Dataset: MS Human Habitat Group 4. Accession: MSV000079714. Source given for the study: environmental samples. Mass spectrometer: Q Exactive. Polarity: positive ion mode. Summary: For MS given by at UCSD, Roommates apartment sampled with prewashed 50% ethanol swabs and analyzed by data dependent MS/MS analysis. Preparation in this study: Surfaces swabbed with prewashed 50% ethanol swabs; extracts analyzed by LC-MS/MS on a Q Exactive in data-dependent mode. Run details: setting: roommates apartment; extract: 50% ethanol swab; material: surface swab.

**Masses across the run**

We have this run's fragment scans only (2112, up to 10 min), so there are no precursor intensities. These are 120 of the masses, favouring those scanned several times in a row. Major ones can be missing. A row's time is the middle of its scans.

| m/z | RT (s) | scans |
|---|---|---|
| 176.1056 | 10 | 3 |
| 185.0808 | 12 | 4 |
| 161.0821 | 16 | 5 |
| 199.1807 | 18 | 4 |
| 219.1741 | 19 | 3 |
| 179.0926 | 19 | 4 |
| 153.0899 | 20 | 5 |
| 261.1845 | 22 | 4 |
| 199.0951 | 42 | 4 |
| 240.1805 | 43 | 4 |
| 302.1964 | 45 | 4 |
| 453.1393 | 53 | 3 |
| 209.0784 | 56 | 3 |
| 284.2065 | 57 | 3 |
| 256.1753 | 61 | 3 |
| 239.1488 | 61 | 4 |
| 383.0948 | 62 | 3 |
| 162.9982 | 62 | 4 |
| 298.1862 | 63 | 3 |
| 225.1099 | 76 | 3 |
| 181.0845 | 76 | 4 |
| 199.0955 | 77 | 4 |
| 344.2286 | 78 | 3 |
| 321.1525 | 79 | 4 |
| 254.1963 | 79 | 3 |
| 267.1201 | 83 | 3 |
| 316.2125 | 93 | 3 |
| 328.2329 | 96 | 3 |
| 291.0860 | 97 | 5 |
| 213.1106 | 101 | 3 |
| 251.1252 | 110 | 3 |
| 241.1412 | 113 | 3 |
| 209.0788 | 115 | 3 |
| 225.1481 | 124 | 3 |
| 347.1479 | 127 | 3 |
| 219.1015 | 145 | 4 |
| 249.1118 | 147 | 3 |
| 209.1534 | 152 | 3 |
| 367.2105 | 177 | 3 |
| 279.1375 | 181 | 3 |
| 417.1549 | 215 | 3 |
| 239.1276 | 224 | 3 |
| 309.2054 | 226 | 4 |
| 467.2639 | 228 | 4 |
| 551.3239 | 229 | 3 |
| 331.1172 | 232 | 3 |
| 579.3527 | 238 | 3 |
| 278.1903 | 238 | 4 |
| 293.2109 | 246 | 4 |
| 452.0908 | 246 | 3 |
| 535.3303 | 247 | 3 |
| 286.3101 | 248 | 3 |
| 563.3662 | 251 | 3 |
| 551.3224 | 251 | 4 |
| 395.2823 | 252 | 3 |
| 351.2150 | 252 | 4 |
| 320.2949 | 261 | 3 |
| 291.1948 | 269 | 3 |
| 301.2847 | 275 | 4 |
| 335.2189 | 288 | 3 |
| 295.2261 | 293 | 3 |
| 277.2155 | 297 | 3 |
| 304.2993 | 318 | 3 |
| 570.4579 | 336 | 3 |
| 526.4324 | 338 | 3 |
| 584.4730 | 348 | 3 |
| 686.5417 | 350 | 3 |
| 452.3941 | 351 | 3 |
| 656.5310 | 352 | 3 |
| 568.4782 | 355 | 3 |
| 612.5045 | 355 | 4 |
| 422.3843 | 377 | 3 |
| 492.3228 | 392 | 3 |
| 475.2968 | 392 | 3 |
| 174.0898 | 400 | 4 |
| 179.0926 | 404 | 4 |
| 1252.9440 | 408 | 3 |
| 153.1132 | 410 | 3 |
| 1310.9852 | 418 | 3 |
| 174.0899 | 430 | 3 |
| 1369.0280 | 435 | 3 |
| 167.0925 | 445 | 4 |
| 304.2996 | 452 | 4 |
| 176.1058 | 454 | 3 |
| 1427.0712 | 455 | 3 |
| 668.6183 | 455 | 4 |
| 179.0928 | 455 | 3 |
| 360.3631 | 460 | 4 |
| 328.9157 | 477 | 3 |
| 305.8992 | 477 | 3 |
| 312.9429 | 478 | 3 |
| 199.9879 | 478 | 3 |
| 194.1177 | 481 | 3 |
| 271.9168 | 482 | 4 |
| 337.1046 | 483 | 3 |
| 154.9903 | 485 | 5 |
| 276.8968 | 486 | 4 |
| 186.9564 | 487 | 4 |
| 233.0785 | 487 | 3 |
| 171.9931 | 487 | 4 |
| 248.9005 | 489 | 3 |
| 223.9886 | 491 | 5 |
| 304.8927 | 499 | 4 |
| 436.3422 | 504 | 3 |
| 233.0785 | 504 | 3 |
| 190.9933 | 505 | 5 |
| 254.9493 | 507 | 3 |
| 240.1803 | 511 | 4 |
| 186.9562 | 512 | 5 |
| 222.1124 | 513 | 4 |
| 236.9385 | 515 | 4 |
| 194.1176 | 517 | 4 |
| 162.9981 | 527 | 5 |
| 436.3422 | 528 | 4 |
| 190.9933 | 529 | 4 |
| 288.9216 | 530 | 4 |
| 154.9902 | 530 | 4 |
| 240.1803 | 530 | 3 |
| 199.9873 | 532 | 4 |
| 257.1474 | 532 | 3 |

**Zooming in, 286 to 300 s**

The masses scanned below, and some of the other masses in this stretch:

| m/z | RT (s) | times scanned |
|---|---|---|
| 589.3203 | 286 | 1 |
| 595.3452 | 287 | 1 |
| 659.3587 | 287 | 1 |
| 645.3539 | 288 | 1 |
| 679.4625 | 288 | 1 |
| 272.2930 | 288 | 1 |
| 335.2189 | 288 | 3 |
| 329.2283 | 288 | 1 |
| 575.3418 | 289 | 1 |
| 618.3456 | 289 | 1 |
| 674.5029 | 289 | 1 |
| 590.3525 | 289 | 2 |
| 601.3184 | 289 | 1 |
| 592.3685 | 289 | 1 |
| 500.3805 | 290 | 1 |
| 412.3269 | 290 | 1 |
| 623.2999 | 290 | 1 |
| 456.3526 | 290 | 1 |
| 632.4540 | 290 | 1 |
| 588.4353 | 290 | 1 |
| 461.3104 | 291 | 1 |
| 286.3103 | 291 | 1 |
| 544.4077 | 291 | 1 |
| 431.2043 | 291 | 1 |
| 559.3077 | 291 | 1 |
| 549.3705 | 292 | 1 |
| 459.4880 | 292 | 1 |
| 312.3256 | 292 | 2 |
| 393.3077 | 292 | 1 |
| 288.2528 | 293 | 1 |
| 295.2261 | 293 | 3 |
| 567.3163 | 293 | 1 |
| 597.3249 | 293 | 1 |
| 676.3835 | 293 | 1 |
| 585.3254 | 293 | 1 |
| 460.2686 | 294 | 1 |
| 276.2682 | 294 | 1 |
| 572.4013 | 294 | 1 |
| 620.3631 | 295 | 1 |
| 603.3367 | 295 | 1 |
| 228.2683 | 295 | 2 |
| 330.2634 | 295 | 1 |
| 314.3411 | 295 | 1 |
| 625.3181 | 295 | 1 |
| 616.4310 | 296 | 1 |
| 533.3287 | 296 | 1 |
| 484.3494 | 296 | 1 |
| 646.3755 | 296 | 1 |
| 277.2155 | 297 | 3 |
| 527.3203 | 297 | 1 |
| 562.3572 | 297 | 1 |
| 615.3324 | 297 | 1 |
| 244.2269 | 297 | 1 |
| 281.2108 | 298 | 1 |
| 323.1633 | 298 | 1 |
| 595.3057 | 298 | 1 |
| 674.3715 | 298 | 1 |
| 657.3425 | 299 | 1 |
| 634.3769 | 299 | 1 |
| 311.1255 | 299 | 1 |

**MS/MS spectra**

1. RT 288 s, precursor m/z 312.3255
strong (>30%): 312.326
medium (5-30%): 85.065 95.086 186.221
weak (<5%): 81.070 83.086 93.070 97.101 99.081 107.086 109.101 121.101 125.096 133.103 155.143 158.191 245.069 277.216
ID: Assigned product ions: 186.221 C12H28N+, 95.086 C7H11+, 85.065 C5H9O+. Tentative composition C20H42NO+.

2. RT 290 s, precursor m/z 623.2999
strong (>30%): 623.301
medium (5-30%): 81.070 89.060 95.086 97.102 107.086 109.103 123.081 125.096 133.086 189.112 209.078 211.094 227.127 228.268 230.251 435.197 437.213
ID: Likely formula C30H48O12 ([M+Na]+, ion C30H48NaO12+). This ion alone may not settle the call.

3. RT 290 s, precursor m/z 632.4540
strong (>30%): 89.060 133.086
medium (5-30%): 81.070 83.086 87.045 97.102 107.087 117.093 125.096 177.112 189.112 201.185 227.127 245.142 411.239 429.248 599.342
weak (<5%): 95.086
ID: [M+NH4]+ of C30H62O12; a weak lead is CCCCCCCCOCCOCCOCCOCCOCCOCCOCCOCCOCCOCCOCCO or something close to it. Class: Organooxygen compounds.
Possible structures for C30H62O12 [M+NH4]+ (probability):
  CCCCCCCCOCCOCCOCCOCCOCCOCCOCCOCCOCCOCCOCCO: 0.37
  other: 0.63

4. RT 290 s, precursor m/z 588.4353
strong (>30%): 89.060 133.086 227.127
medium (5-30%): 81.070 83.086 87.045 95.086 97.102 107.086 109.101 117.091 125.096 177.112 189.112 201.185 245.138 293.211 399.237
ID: Fragments with one fitting formula: 125.096 C8H13O+, 97.102 C7H13+, 89.060 C4H9O2+, 87.045 C4H7O2+, 83.086 C6H11+.

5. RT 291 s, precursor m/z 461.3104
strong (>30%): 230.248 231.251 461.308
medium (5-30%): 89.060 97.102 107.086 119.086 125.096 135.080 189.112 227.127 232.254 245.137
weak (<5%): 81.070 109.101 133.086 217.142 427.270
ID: Tentative composition C22H46NaO8+. This ion alone may not settle the call. Much of the strong signal is not assigned to this ion.

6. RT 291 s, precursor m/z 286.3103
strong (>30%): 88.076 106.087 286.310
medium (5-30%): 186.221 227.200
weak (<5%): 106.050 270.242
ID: Fragments: 186.221 C12H28N+, 88.076 C4H10NO+. Tentative composition C18H40NO+.

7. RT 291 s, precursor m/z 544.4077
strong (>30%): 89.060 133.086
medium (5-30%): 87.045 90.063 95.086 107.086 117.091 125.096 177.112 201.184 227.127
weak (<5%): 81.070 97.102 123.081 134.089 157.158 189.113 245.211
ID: Likely formula C26H54O10 ([M+NH4]+, ion C26H58NO10+). A better scan would help confirm this.
Possible structures for C26H54O10 [M+NH4]+ (probability):
  CCCCCCCCOCCOCCOCCOCCOCCOCCOCCOCCOCCO: 0.46
  CCCCC(CC)COCCOCCOCCOCCOCCOCCOCCOCCOCCO: 0.03
  other: 0.51

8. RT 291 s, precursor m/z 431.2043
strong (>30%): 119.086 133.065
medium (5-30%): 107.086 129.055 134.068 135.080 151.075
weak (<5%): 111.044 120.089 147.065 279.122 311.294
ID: Tentative composition C24H31O7+.

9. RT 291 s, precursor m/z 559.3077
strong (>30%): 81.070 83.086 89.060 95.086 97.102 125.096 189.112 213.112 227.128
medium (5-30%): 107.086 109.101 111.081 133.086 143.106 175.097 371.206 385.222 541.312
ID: Fragments with one fitting formula: 125.096 C8H13O+, 97.102 C7H13+, 95.086 C7H11+, 89.060 C4H9O2+, 83.086 C6H11+. Tentative formulas, best first: C26H48NaO11+ 0.21.

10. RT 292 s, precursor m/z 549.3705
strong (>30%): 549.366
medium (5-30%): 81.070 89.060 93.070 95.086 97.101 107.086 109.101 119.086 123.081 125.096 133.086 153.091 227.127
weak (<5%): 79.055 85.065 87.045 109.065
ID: Fragments with one fitting formula: 125.096 C8H13O+, 107.086 C8H11+, 95.086 C7H11+, 89.060 C4H9O2+, 81.070 C6H9+.

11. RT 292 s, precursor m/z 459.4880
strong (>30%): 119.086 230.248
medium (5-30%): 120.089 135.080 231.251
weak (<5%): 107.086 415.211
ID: Peaks explained: 230.248 C14H32NO+, 107.086 C8H11+. Tentative composition C28H63N2O2+.

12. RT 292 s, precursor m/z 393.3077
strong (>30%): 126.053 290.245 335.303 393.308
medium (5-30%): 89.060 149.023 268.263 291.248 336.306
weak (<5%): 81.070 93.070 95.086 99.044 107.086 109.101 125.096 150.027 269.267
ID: Assigned ions: 335.303 C19H40N2NaO+, 290.245 C17H33NNaO+, 126.053 C4H9NNaO2+. [M+Na]+ of C21H42N2O3; a weak lead is Myristamidopropyl betaine, CCCCCCCCCCCCCC(=O)NCCC[N+](C)(C)CC(=O)[O-] or something close to it. Class: Carboxylic acids and derivatives.

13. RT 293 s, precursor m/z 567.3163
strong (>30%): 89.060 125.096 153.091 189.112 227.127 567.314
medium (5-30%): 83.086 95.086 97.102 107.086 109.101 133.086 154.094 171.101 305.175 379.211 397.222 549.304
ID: Tentative composition C30H47O10+. This ion alone may not settle the call.

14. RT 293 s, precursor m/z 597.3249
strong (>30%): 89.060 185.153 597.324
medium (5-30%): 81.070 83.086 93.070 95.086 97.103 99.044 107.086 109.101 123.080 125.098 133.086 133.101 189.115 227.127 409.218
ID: Likely formula C29H50O11 ([M+Na]+, ion C29H50NaO11+). A better scan would help confirm this.

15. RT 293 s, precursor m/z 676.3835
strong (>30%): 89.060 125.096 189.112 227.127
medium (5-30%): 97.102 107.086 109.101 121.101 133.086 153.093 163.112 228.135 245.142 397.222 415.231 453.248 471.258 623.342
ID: Fragments with one fitting formula: 125.096 C8H13O+, 121.101 C9H13+, 107.086 C8H11+, 97.102 C7H13+, 89.060 C4H9O2+.

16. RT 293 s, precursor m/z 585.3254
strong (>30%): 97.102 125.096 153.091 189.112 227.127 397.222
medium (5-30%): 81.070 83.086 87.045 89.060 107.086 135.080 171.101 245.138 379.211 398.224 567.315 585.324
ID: Precursor loses H2O to 567.315. Tentative composition C30H49O11+.

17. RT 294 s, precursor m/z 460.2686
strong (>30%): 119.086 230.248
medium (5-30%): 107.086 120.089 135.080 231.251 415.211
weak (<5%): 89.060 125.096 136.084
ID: Fragments with one fitting formula: 135.080 C9H11O+, 119.086 C9H11+, 107.086 C8H11+. Tentative formulas, best first: C26H38NO6+ 0.61. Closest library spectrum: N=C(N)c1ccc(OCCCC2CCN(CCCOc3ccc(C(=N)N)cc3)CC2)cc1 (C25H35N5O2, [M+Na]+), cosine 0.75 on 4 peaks; too weak to name it.

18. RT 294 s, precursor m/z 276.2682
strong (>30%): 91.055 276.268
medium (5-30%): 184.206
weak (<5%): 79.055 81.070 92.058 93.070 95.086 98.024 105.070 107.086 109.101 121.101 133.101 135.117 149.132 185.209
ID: Assigned product ions: 184.206 C12H26N+, 135.117 C10H15+, 121.101 C9H13+, 107.086 C8H11+, 93.070 C7H9+, 91.055 C7H7+. Likely formula C19H34N ([M]+, ion C19H34N+). Class: Benzene and substituted derivatives.
Possible structures for C19H34N [M]+ (probability):
  Benzyl-dimethyl-decylammonium, CCCCCCCCCC[N+](C)(C)Cc1ccccc1: 0.29
  other: 0.71

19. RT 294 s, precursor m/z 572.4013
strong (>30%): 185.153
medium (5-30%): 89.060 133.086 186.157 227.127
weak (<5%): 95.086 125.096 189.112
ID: [M+NH4]+ of C27H54O11, probably CCCCCCCCC(=O)OCCOCCOCCOCCOCCOCCOCCOCCOCCO.
Possible structures for C27H54O11 [M+NH4]+ (probability):
  CCCCCCCCC(=O)OCCOCCOCCOCCOCCOCCOCCOCCOCCO: 0.73
  other: 0.27

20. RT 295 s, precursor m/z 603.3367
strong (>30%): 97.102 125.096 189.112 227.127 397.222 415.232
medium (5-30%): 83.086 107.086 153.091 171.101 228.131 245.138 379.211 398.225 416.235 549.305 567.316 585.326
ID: Precursor loses H2O to 585.326, 2 H2O to 567.316. Peaks explained: 227.127 C12H19O4+, 189.112 C9H17O4+, 125.096 C8H13O+. Tentative composition C30H51O12+.

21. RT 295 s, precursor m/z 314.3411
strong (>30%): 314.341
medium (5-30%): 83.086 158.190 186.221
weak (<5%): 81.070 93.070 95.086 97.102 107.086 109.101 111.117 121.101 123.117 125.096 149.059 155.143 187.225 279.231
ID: Tentative composition C20H44NO+.

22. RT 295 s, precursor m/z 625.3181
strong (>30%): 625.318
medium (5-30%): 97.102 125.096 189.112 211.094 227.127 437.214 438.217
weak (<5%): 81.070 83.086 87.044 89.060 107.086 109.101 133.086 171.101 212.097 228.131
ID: Tentative composition C30H50NaO12+.

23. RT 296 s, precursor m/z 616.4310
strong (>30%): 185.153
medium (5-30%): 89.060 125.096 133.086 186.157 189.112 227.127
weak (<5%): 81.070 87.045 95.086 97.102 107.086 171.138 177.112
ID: Fragments with one fitting formula: 125.096 C8H13O+, 89.060 C4H9O2+.

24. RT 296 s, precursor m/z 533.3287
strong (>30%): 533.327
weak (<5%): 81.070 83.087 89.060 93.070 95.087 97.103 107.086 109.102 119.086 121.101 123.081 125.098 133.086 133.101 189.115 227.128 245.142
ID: Likely formula C25H50O10 ([M+Na]+, ion C25H50NaO10+). Class: Fatty Acyls. This ion alone may not settle the call.

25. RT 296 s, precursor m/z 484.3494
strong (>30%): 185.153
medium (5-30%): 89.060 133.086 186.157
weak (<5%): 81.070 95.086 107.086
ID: Tentatively CCCCCCCCC(=O)OCCOCCOCCOCCOCCOCCOCCO (C23H46O9, [M+NH4]+). Class: Fatty Acyls.
Possible structures for C23H46O9 [M+NH4]+ (probability):
  CCCCCCCCC(=O)OCCOCCOCCOCCOCCOCCOCCO: 0.62
  other: 0.38

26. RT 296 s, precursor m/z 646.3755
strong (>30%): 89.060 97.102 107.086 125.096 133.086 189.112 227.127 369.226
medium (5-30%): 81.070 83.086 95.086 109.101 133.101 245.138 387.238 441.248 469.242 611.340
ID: Precursor loses H2O + NH3 to 611.340. Fragments with one fitting formula: 125.096 C8H13O+, 109.101 C8H13+, 107.086 C8H11+, 97.102 C7H13+, 89.060 C4H9O2+.

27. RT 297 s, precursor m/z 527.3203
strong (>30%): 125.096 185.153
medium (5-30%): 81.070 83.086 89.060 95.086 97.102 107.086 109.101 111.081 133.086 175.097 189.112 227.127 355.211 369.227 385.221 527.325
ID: Fragments with one fitting formula: 125.096 C8H13O+, 109.101 C8H13+, 97.102 C7H13+, 95.086 C7H11+, 89.060 C4H9O2+. Tentative formulas, best first: C28H47O9+ 0.89.

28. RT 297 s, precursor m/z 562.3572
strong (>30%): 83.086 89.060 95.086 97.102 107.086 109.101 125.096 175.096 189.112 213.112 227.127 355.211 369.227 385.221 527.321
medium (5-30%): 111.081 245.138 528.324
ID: Precursor loses H2O + NH3 to 527.321. Fragment formulas: 227.127 C12H19O4+, 125.096 C8H13O+. Tentative composition C28H52NO10+.

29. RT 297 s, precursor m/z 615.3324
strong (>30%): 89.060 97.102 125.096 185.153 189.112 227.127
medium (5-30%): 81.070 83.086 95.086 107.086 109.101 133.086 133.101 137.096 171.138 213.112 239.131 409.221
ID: Fragments with one fitting formula: 125.096 C8H13O+, 107.086 C8H11+, 97.102 C7H13+, 95.086 C7H11+, 89.060 C4H9O2+.

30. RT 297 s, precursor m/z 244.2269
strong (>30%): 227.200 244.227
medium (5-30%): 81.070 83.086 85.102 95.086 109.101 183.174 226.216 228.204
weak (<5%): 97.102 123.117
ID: Precursor loses NH3 to 227.200, H2O to 226.216. [M+H]+ of C14H29NO2; a weak lead is N-(3-hydroxypropyl)undecanamide, CCCCCCCCCCC(=O)NCCCO or something close to it. Class: Organonitrogen compounds.

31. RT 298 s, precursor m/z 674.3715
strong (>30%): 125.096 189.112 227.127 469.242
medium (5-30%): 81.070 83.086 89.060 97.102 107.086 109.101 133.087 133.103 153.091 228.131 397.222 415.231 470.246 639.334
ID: Precursor loses H2O + NH3 to 639.334. Fragments with one fitting formula: 125.096 C8H13O+, 107.086 C8H11+, 97.102 C7H13+, 89.060 C4H9O2+, 83.086 C6H11+.

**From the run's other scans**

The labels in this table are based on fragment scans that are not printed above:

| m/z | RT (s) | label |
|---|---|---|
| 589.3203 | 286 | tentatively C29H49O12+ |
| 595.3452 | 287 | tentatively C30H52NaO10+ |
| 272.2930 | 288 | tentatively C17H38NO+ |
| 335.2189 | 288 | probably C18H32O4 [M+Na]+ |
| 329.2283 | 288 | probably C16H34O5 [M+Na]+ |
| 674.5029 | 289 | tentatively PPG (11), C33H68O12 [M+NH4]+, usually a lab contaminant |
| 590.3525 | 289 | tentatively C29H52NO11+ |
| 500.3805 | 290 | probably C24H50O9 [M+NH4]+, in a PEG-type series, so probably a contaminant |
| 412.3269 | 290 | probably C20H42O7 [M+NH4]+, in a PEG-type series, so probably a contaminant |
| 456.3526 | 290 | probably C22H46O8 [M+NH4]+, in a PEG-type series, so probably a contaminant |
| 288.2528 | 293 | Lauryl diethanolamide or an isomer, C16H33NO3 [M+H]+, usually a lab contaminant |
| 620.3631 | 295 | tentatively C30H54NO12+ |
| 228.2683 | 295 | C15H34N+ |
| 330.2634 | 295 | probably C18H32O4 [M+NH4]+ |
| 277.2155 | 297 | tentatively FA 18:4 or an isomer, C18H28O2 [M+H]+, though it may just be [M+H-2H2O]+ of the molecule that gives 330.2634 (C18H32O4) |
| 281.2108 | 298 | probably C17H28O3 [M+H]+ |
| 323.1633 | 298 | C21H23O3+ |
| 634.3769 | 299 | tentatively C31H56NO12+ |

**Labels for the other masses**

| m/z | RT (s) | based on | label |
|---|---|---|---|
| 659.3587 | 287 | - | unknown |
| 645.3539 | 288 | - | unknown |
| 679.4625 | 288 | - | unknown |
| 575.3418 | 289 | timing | probably [M+H]+ of the molecule that gives 597.3249 (C29H50O11) |
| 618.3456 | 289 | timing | probably [M+NH4]+ of the molecule that gives 623.2999 (C30H48O12) |
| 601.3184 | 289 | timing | probably [M+H]+ of the molecule that gives 623.2999 (C30H48O12) |
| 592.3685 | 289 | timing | probably [M+NH4]+ of the molecule that gives 597.3249 (C29H50O11) |
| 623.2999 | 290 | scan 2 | probably C30H48O12 [M+Na]+ |
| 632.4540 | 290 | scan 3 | tentatively CCCCCCCCOCCOCCOCCOCCOCCOCCOCCOCCOCCOCCOCCO or an isomer, C30H62O12 [M+NH4]+, usually a lab contaminant |
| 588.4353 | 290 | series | probably a PEG-type polymer or detergent, in a series 44.026 Da apart in neutral mass |
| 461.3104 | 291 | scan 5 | tentatively C22H46NaO8+ (the spectrum may be mixed) |
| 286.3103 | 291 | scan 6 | tentatively C18H40NO+ |
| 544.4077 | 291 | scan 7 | probably C26H54O10 [M+NH4]+, in a PEG-type series, so probably a contaminant |
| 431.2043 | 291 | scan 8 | tentatively C24H31O7+ |
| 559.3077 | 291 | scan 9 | unknown |
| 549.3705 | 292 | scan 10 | unknown |
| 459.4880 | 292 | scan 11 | tentatively C28H63N2O2+ |
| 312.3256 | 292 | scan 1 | tentatively C20H42NO+ |
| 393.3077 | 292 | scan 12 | tentatively Myristamidopropyl betaine or an isomer, C21H42N2O3 [M+Na]+, usually a lab contaminant |
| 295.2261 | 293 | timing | probably [M+H-H2O]+ of the molecule that gives 330.2634 (C18H32O4) |
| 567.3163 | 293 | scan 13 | tentatively C30H47O10+ |
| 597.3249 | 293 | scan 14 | probably C29H50O11 [M+Na]+ |
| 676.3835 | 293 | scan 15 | unknown |
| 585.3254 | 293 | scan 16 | tentatively C30H49O11+ |
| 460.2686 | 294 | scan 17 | unknown |
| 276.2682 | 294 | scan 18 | probably C19H34N [M]+ |
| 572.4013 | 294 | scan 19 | likely CCCCCCCCC(=O)OCCOCCOCCOCCOCCOCCOCCOCCOCCO, C27H54O11 [M+NH4]+, usually a lab contaminant |
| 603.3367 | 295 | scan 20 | tentatively C30H51O12+ |
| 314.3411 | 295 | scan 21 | tentatively C20H44NO+ |
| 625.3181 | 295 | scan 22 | tentatively C30H50NaO12+ |
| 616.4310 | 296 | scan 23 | unknown |
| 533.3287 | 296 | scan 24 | probably C25H50O10 [M+Na]+ |
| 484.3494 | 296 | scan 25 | tentatively CCCCCCCCC(=O)OCCOCCOCCOCCOCCOCCOCCO, C23H46O9 [M+NH4]+, usually a lab contaminant |
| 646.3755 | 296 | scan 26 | unknown |
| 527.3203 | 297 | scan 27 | unknown |
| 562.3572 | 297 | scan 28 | tentatively C28H52NO10+ |
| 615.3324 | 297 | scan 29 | unknown |
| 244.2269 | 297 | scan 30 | tentatively N-(3-hydroxypropyl)undecanamide or an isomer, C14H29NO2 [M+H]+ |
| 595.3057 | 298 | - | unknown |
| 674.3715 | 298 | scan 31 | unknown |
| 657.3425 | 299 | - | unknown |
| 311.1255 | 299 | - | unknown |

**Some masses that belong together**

- At 290 s, 3 masses probably come from one molecule, C30H48O12: 623.2999 [M+Na]+, 601.3184 [M+H]+ and 618.3456 [M+NH4]+.
- At 293 s, 3 masses probably come from one molecule, C29H50O11: 597.3249 [M+Na]+, 575.3418 [M+H]+ and 592.3685 [M+NH4]+.
- At 295 s, 2 masses probably come from one molecule, C18H32O4: 330.2634 [M+NH4]+ and 295.2261 [M+H-H2O]+.